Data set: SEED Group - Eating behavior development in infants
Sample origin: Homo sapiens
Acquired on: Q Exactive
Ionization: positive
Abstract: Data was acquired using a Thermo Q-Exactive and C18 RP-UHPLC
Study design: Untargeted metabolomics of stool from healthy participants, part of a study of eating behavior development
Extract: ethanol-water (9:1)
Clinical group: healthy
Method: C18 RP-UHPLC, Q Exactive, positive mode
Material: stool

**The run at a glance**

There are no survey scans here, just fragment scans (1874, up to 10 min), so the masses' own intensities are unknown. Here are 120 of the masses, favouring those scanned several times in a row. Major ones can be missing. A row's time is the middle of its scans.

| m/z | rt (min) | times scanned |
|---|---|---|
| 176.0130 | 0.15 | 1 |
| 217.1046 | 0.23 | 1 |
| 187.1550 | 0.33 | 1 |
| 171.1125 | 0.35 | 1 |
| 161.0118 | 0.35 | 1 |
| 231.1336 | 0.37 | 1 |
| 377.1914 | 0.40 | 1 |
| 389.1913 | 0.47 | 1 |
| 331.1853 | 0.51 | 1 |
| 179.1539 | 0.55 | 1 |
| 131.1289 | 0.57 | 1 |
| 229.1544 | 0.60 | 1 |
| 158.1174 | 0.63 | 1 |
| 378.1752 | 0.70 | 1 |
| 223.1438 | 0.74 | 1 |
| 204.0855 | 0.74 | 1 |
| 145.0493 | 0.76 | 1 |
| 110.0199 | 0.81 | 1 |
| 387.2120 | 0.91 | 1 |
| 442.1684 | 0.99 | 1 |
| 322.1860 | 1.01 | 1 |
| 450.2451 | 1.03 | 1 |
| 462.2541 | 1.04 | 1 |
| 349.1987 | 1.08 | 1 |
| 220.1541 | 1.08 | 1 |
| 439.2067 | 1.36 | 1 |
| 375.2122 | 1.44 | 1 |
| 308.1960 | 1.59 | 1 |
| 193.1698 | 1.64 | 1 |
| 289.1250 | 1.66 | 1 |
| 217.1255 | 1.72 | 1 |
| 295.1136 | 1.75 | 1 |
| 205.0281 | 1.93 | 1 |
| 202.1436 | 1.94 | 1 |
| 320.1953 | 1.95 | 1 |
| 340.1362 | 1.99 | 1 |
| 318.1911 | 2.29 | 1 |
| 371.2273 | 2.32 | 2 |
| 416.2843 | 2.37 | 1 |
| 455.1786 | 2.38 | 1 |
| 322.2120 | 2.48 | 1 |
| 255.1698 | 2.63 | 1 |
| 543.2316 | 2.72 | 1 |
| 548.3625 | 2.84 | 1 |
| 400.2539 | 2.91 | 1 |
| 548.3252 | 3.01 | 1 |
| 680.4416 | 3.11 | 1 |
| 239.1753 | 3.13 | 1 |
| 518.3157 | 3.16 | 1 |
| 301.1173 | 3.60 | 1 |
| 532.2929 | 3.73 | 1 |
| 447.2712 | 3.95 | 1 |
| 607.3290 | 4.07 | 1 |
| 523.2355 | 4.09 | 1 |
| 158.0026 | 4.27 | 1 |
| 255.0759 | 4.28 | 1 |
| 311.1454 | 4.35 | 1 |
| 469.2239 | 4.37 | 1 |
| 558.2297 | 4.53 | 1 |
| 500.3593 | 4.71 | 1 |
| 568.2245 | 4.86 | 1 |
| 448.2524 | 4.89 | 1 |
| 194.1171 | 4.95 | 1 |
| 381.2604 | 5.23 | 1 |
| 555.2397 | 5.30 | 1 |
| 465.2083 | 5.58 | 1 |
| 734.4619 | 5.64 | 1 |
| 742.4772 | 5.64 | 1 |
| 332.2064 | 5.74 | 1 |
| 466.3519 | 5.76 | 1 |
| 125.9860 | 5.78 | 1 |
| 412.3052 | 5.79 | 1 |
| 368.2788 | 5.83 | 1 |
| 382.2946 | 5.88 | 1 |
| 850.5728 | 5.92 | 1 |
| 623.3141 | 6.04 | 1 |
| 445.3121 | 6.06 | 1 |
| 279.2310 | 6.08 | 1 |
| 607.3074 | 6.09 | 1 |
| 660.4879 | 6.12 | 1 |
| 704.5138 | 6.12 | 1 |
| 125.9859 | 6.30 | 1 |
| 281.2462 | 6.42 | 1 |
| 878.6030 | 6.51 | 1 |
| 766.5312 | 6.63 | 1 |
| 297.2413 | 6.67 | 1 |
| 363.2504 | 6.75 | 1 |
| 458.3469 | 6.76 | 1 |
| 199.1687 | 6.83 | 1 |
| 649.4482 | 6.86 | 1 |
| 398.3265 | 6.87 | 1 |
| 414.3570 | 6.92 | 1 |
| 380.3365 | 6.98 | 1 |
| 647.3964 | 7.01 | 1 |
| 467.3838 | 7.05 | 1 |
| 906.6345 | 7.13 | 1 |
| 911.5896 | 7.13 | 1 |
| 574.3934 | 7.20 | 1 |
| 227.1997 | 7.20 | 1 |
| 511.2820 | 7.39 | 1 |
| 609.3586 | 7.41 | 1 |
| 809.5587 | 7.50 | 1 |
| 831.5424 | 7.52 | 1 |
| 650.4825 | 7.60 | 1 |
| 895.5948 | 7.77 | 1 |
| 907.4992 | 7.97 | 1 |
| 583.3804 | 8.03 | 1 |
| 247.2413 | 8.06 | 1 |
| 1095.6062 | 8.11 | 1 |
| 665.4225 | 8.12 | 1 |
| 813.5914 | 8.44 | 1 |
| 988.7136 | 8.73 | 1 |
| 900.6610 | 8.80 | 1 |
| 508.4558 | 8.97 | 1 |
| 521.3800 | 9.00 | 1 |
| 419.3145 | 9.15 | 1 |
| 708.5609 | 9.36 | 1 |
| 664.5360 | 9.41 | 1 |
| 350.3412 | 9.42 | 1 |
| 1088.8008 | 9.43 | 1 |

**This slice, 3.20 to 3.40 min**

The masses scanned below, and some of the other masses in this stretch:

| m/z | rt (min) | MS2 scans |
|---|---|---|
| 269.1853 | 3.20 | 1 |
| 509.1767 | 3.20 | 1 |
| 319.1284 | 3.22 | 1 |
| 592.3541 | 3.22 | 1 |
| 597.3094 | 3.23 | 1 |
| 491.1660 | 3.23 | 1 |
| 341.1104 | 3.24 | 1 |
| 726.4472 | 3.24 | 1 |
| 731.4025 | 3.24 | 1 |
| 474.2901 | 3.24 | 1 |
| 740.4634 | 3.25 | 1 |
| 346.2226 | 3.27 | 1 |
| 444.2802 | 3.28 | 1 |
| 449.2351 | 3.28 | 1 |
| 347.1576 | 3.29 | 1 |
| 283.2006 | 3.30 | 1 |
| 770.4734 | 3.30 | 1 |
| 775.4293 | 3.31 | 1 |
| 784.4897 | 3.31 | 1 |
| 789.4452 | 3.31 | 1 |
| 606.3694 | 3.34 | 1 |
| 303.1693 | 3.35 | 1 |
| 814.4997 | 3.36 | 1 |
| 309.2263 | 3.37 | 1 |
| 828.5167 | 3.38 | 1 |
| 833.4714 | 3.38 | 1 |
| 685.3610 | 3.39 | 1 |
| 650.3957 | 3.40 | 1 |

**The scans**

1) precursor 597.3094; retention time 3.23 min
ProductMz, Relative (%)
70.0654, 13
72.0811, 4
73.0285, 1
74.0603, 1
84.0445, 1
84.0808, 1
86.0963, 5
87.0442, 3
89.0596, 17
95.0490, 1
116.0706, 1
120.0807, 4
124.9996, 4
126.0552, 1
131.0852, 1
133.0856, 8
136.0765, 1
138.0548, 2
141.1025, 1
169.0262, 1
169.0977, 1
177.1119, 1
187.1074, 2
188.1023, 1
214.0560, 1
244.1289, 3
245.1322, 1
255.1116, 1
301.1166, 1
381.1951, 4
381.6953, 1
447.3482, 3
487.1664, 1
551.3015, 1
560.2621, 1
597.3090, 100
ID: Fragments with one fitting formula: 136.0765 C8H10NO+, 131.0852 C10H11+, 126.0552 C6H8NO2+, 120.0807 C8H10N+, 116.0706 C5H10NO2+, 89.0596 C4H9O2+, 87.0442 C4H7O2+, 86.0963 C5H12N+, 84.0808 C5H10N+, 84.0445 C4H6NO+, 74.0603 C3H8NO+, 72.0811 C4H10N+, 70.0654 C4H8N+. Often a marker: 120.0807 (phenylalanine immonium), 89.0596 (polyethylene glycol unit), 86.0963 (leucine or isoleucine immonium); isomers are possible.

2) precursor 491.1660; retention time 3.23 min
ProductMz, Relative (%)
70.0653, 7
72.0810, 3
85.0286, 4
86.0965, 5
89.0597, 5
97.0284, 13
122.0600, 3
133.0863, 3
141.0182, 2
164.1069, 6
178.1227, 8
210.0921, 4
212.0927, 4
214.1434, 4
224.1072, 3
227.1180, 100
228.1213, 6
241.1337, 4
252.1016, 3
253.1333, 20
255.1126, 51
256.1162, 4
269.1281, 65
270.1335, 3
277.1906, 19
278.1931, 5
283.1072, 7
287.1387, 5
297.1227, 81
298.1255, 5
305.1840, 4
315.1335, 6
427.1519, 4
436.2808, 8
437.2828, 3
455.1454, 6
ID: Best ion formula, uncertain: C23H27N2O10+.
Peak assignments: 455.1454 C23H23N2O8+; 427.1519 C22H23N2O7+; 315.1335 C17H19N2O4+; 297.1227 C17H17N2O3+; 287.1387 C16H19N2O3+; 283.1072 C16H15N2O3+; 269.1281 C16H17N2O2+; 255.1126 C15H15N2O2+; 253.1333 C16H17N2O+; 227.1180 C14H15N2O+; 212.0927 C10H14NO4+; 210.0921 C14H12NO+; 178.1227 C11H16NO+; 164.1069 C10H14NO+; 97.0284 C5H5O2+; 89.0597 C4H9O2+; 86.0965 C5H12N+; 70.0653 C4H8N+

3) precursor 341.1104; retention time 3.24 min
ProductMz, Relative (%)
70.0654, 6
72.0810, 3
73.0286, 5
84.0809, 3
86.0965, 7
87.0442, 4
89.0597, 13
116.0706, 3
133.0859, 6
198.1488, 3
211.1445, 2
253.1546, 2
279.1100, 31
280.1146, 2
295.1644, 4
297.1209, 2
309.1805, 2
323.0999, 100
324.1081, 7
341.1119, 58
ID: Ion C16H18N2NaO5+, likely [M+Na]+ of C16H18N2O5; structure open. This ion alone may not settle the call.
Peak assignments: 341.1119 C16H18N2NaO5+ precursor; 323.0999 C16H16N2NaO4+; 279.1100 C15H16N2NaO2+; 89.0597 C4H9O2+; 87.0442 C4H7O2+; 86.0965 C5H12N+; 73.0286 C3H5O2+; 70.0654 C4H8N+

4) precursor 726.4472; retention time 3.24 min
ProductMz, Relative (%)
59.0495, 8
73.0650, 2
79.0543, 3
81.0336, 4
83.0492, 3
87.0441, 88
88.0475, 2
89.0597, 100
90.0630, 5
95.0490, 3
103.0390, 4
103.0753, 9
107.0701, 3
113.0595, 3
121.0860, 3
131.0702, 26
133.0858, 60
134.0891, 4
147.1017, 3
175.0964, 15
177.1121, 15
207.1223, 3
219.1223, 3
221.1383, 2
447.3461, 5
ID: Ion C31H68NO17+, likely [M+NH4]+ of C31H64O17; structure open.
Peak assignments: 177.1121 C8H17O4+; 175.0964 C8H15O4+; 131.0702 C6H11O3+; 103.0753 C5H11O2+; 89.0597 C4H9O2+; 87.0441 C4H7O2+; 81.0336 C5H5O+; 59.0495 C3H7O+

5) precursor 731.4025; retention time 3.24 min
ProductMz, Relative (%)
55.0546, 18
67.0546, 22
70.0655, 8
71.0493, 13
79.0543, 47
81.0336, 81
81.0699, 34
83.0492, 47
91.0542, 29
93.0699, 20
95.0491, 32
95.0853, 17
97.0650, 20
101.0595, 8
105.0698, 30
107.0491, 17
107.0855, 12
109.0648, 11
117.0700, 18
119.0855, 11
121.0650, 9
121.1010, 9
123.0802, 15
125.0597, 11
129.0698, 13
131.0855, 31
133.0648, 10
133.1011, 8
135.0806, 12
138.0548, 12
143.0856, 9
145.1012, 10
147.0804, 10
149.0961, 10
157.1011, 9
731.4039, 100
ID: Appears at about the same time as scan 4, and the two masses fit one molecule, C31H64O17, as [M+NH4]+ there and [M+Na]+ here. So this ion is probably C31H64NaO17+.
Peak assignments: 731.4039 C31H64NaO17+ precursor; 157.1011 C12H13+; 149.0961 C10H13O+; 147.0804 C10H11O+; 145.1012 C11H13+; 143.0856 C11H11+; 135.0806 C9H11O+; 133.0648 C9H9O+; 131.0855 C10H11+; 129.0698 C10H9+; 125.0597 C7H9O2+; 123.0802 C8H11O+; 121.1010 C9H13+; 121.0650 C8H9O+; 119.0855 C9H11+; 117.0700 C9H9+; 109.0648 C7H9O+; 107.0855 C8H11+; 107.0491 C7H7O+; 105.0698 C8H9+; 101.0595 C5H9O2+; 97.0650 C6H9O+; 95.0853 C7H11+; 95.0491 C6H7O+; 93.0699 C7H9+; 91.0542 C7H7+; 83.0492 C5H7O+; 81.0699 C6H9+; 81.0336 C5H5O+; 79.0543 C6H7+; 71.0493 C4H7O+; 67.0546 C5H7+; 55.0546 C4H7+

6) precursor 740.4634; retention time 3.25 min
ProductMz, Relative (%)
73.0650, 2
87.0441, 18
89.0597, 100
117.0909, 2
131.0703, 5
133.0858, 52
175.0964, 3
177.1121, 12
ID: [M+NH4]+ of C32H66O17, probably HO-PEG16-OH, OCCOCCOCCOCCOCCOCCOCCOCCOCCOCCOCCOCCOCCOCCOCCOCCO.
Peak assignments: 177.1121 C8H17O4+; 131.0703 C6H11O3+; 89.0597 C4H9O2+; 87.0441 C4H7O2+
Ranked candidates for C32H66O17 [M+NH4]+: HO-PEG16-OH, OCCOCCOCCOCCOCCOCCOCCOCCOCCOCCOCCOCCOCCOCCOCCOCCO: 0.84; not listed: 0.16

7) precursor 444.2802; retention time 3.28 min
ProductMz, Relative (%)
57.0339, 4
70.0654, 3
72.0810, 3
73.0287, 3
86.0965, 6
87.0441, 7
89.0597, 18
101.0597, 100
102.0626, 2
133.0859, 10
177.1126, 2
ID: Ion C19H42NO10+, likely [M+NH4]+ of C19H38O10; structure open.
Peak assignments: 101.0597 C5H9O2+; 89.0597 C4H9O2+; 87.0441 C4H7O2+

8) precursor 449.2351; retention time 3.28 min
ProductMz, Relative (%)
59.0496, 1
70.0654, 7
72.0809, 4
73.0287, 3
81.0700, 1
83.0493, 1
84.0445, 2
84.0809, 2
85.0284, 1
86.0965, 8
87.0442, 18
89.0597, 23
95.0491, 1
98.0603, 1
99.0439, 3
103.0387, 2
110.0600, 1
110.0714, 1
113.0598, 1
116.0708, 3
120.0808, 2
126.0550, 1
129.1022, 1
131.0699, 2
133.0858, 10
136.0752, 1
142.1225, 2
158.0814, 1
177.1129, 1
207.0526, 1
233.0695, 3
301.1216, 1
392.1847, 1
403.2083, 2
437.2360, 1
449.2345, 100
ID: Comes out with scan 7, and the two masses fit one molecule, C19H38O10, as [M+NH4]+ there and [M+Na]+ here. Going by this scan only: Fragments with one fitting formula: 120.0808 C8H10N+, 116.0708 C5H10NO2+, 113.0598 C6H9O2+, 103.0387 C4H7O3+, 89.0597 C4H9O2+, 87.0442 C4H7O2+, 86.0965 C5H12N+, 84.0809 C5H10N+, 84.0445 C4H6NO+, 81.0700 C6H9+, 73.0287 C3H5O2+, 72.0809 C4H10N+, 70.0654 C4H8N+. Often a marker: 89.0597 (polyethylene glycol unit), 86.0965 (leucine or isoleucine immonium), 70.0654 (proline immonium); isomers are possible.

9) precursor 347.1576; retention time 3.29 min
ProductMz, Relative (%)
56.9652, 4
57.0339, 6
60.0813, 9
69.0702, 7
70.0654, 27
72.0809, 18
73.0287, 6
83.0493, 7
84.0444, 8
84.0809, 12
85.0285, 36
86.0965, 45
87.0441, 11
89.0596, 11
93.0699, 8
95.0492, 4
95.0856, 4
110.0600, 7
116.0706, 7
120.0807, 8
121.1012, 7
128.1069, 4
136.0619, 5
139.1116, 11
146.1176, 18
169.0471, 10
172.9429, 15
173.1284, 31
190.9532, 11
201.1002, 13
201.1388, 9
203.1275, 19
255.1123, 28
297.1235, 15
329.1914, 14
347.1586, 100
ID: Precursor loses C6H10O4 to 201.1002. Fragments with one fitting formula: 146.1176 C7H16NO2+, 121.1012 C9H13+, 120.0807 C8H10N+, 116.0706 C5H10NO2+, 95.0856 C7H11+, 95.0492 C6H7O+, 93.0699 C7H9+, 89.0596 C4H9O2+, 87.0441 C4H7O2+, 86.0965 C5H12N+, 85.0285 C4H5O2+, 84.0809 C5H10N+, 84.0444 C4H6NO+, 83.0493 C5H7O+, 73.0287 C3H5O2+, 72.0809 C4H10N+, 70.0654 C4H8N+, 69.0702 C5H9+, 60.0813 C3H10N+, 57.0339 C3H5O+. Often a marker: 120.0807 (phenylalanine immonium), 89.0596 (polyethylene glycol unit), 86.0965 (leucine or isoleucine immonium); isomers are possible.

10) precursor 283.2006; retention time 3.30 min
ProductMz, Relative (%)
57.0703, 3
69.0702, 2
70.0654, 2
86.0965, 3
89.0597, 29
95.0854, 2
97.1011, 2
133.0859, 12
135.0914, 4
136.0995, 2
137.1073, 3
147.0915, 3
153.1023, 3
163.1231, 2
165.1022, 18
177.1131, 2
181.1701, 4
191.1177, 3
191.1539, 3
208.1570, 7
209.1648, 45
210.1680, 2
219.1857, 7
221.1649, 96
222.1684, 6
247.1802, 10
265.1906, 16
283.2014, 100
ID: Best ion formula, uncertain: C15H27N2O3+.
Peak assignments: 283.2014 C15H27N2O3+ precursor; 265.1906 C15H25N2O2+; 247.1802 C15H23N2O+; 221.1649 C13H21N2O+; 219.1857 C14H23N2+; 209.1648 C12H21N2O+; 181.1701 C11H21N2+; 165.1022 C9H13N2O+

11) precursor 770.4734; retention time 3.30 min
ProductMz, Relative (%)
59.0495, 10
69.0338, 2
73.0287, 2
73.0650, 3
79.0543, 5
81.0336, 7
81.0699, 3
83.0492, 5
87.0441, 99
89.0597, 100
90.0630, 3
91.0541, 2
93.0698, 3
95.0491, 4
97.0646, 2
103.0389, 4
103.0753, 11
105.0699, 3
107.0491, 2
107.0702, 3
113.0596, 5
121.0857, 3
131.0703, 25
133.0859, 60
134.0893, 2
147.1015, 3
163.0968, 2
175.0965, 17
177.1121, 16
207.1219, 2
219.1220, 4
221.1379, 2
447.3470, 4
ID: Best ion formula, uncertain: C33H72NO18+.
Peak assignments: 219.1220 C10H19O5+; 177.1121 C8H17O4+; 175.0965 C8H15O4+; 131.0703 C6H11O3+; 113.0596 C6H9O2+; 103.0753 C5H11O2+; 103.0389 C4H7O3+; 95.0491 C6H7O+; 89.0597 C4H9O2+; 87.0441 C4H7O2+; 83.0492 C5H7O+; 81.0336 C5H5O+; 79.0543 C6H7+; 59.0495 C3H7O+

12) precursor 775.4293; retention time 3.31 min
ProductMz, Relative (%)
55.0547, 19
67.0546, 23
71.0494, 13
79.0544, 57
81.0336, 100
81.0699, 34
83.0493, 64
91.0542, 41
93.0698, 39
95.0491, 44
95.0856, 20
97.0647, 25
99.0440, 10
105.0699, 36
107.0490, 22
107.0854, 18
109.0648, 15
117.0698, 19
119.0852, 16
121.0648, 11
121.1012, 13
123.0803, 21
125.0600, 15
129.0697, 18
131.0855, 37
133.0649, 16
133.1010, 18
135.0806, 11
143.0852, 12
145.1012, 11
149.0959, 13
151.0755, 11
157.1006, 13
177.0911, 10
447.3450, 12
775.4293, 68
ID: Fragments with one fitting formula: 157.1006 C12H13+, 145.1012 C11H13+, 143.0852 C11H11+, 135.0806 C9H11O+, 131.0855 C10H11+, 129.0697 C10H9+, 125.0600 C7H9O2+, 121.1012 C9H13+, 119.0852 C9H11+, 117.0698 C9H9+, 107.0854 C8H11+, 105.0699 C8H9+, 95.0856 C7H11+, 93.0698 C7H9+, 91.0542 C7H7+, 83.0493 C5H7O+, 81.0699 C6H9+, 81.0336 C5H5O+, 79.0544 C6H7+, 71.0494 C4H7O+, 67.0546 C5H7+, 55.0547 C4H7+. Often a marker: 91.0542 (benzyl or tropylium); isomers are possible.

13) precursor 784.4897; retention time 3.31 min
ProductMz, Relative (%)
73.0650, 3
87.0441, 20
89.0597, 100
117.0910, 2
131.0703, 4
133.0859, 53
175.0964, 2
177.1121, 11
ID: [M+NH4]+ of C34H70O18, probably HO-PEG17-OH, OCCOCCOCCOCCOCCOCCOCCOCCOCCOCCOCCOCCOCCOCCOCCOCCOCCO. Class: Organooxygen compounds.
Peak assignments: 177.1121 C8H17O4+; 131.0703 C6H11O3+; 89.0597 C4H9O2+; 87.0441 C4H7O2+
Ranked candidates for C34H70O18 [M+NH4]+: HO-PEG17-OH, OCCOCCOCCOCCOCCOCCOCCOCCOCCOCCOCCOCCOCCOCCOCCOCCOCCO: 0.87; not listed: 0.13

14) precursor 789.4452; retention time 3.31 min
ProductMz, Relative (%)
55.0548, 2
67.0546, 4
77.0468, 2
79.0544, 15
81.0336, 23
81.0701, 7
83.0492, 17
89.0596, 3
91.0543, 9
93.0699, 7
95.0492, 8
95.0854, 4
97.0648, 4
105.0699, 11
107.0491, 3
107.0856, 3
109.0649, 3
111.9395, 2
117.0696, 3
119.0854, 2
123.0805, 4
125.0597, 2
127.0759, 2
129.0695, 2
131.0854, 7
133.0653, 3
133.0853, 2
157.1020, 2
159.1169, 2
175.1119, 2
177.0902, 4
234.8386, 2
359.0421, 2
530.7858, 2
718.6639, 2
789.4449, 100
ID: Comes out with scan 13, and the two masses fit one molecule, C34H70O18, as [M+NH4]+ there and [M+Na]+ here. [M+Na]+ of C34H70O18; best candidate, uncertain: HO-PEG17-OH, OCCOCCOCCOCCOCCOCCOCCOCCOCCOCCOCCOCCOCCOCCOCCOCCOCCO. This ion alone may not settle the call.
Peak assignments: 789.4449 C34H70NaO18+ precursor; 359.0421 C8H16NaO14+; 177.0902 C11H13O2+; 175.1119 C12H15O+; 159.1169 C12H15+; 133.0653 C9H9O+; 131.0854 C10H11+; 129.0695 C10H9+; 127.0759 C7H11O2+; 125.0597 C7H9O2+; 123.0805 C8H11O+; 119.0854 C9H11+; 117.0696 C9H9+; 109.0649 C7H9O+; 107.0856 C8H11+; 107.0491 C7H7O+; 105.0699 C8H9+; 97.0648 C6H9O+; 95.0854 C7H11+; 95.0492 C6H7O+; 93.0699 C7H9+; 91.0543 C7H7+; 89.0596 C4H9O2+; 83.0492 C5H7O+; 81.0701 C6H9+; 81.0336 C5H5O+; 79.0544 C6H7+; 67.0546 C5H7+; 55.0548 C4H7+

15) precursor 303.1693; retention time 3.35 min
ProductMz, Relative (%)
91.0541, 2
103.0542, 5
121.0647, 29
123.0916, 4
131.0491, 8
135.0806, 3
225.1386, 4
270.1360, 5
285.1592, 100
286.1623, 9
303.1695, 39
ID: Ion C17H23N2O3+, likely [M+H]+ of C17H22N2O3; structure open.
Peak assignments: 303.1695 C17H23N2O3+ precursor; 285.1592 C17H21N2O2+; 225.1386 C15H17N2+; 131.0491 C9H7O+; 121.0647 C8H9O+; 103.0542 C8H7+

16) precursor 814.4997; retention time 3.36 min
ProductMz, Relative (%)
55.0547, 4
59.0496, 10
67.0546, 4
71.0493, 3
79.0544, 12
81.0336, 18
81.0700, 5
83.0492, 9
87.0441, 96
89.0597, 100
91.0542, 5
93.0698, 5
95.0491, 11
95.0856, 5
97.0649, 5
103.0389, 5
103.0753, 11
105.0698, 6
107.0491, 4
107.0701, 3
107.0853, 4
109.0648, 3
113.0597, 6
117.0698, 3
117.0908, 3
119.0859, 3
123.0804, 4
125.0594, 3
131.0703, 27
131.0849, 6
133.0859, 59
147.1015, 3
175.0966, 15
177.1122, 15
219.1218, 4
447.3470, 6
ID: Ion C35H76NO19+, likely [M+NH4]+ of C35H72O19; structure open. This scan alone may not settle the call.
Peak assignments: 447.3470 C28H47O4+; 177.1122 C8H17O4+; 175.0966 C8H15O4+; 131.0849 C10H11+; 131.0703 C6H11O3+; 113.0597 C6H9O2+; 105.0698 C8H9+; 103.0753 C5H11O2+; 103.0389 C4H7O3+; 97.0649 C6H9O+; 95.0856 C7H11+; 95.0491 C6H7O+; 93.0698 C7H9+; 91.0542 C7H7+; 89.0597 C4H9O2+; 87.0441 C4H7O2+; 83.0492 C5H7O+; 81.0700 C6H9+; 81.0336 C5H5O+; 79.0544 C6H7+; 67.0546 C5H7+; 59.0496 C3H7O+
Ranked candidates for C35H72O19 [M+NH4]+: OCCOCCOCCOCCOCCOCCOCCOCCOCCOCCOCCOCCOCCOCCOCCOCCOCC(O)CO (in silico): 0.06; OCCOCCOCCOCCOCC(COCCOCCOCCO)(COCCOCCOCCOCCO)COCCOCCOCCOCCO: 0.04; not listed: 0.90

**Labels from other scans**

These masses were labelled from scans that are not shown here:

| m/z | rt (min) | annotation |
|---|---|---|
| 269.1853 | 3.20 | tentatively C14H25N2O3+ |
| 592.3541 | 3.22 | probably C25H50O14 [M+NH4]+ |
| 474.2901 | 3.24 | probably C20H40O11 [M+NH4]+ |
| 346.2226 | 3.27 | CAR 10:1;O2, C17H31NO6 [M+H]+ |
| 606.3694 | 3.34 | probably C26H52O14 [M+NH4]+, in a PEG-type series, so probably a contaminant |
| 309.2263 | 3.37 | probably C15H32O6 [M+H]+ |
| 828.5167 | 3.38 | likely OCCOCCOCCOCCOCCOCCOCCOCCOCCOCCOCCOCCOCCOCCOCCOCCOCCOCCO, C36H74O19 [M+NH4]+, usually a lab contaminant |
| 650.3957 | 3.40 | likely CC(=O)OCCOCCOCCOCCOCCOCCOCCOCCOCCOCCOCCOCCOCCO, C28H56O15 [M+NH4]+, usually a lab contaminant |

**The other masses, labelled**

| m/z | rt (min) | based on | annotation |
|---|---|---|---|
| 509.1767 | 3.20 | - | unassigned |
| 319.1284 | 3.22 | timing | probably [M+H]+ of the molecule that gives 341.1104 (C16H18N2O5) |
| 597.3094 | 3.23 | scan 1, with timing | probably [M+Na]+ of the molecule that gives 592.3541 (C25H50O14) |
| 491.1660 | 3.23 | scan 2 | tentatively C23H27N2O10+ |
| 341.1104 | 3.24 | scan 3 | probably C16H18N2O5 [M+Na]+ |
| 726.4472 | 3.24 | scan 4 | probably C31H64O17 [M+NH4]+ |
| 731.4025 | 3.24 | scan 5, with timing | probably [M+Na]+ of the molecule that gives 726.4472 (C31H64O17) |
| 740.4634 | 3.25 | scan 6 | likely HO-PEG16-OH, C32H66O17 [M+NH4]+, usually a lab contaminant |
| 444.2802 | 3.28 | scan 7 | probably C19H38O10 [M+NH4]+ |
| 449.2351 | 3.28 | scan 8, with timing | probably [M+Na]+ of the molecule that gives 444.2802 (C19H38O10) |
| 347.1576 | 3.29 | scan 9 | unassigned |
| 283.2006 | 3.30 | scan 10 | tentatively C15H27N2O3+ |
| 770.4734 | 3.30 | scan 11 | tentatively C33H72NO18+ |
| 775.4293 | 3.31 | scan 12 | unassigned |
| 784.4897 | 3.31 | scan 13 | likely HO-PEG17-OH, C34H70O18 [M+NH4]+, usually a lab contaminant |
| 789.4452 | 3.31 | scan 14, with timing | probably [M+Na]+ of the molecule that gives 784.4897 (likely HO-PEG17-OH), usually a lab contaminant |
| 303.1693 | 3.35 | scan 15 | probably C17H22N2O3 [M+H]+ |
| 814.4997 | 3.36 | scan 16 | probably C35H72O19 [M+NH4]+ |
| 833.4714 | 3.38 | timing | probably [M+Na]+ of the molecule that gives 828.5167 (C36H74O19), usually a lab contaminant |
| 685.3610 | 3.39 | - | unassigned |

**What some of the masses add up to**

- At 3.22 min, 2 masses probably come from one molecule, C25H50O14: 592.3541 [M+NH4]+ and 597.3094 [M+Na]+.
- At 3.24 min, 2 masses probably come from one molecule, C16H18N2O5: 341.1104 [M+Na]+ and 319.1284 [M+H]+.
- At 3.24 min, 2 masses probably come from one molecule, C31H64O17: 726.4472 [M+NH4]+ and 731.4025 [M+Na]+.
- At 3.28 min, 2 masses probably come from one molecule, C19H38O10: 444.2802 [M+NH4]+ and 449.2351 [M+Na]+.
- At 3.31 min, 2 masses probably come from one molecule, likely HO-PEG17-OH (C34H70O18), usually a lab contaminant: 784.4897 [M+NH4]+ and 789.4452 [M+Na]+.
- At 3.38 min, 2 masses probably come from one molecule, likely OCCOCCOCCOCCOCCOCCOCCOCCOCCOCCOCCOCCOCCOCCOCCOCCOCCOCCO (C36H74O19), usually a lab contaminant: 828.5167 [M+NH4]+ and 833.4714 [M+Na]+.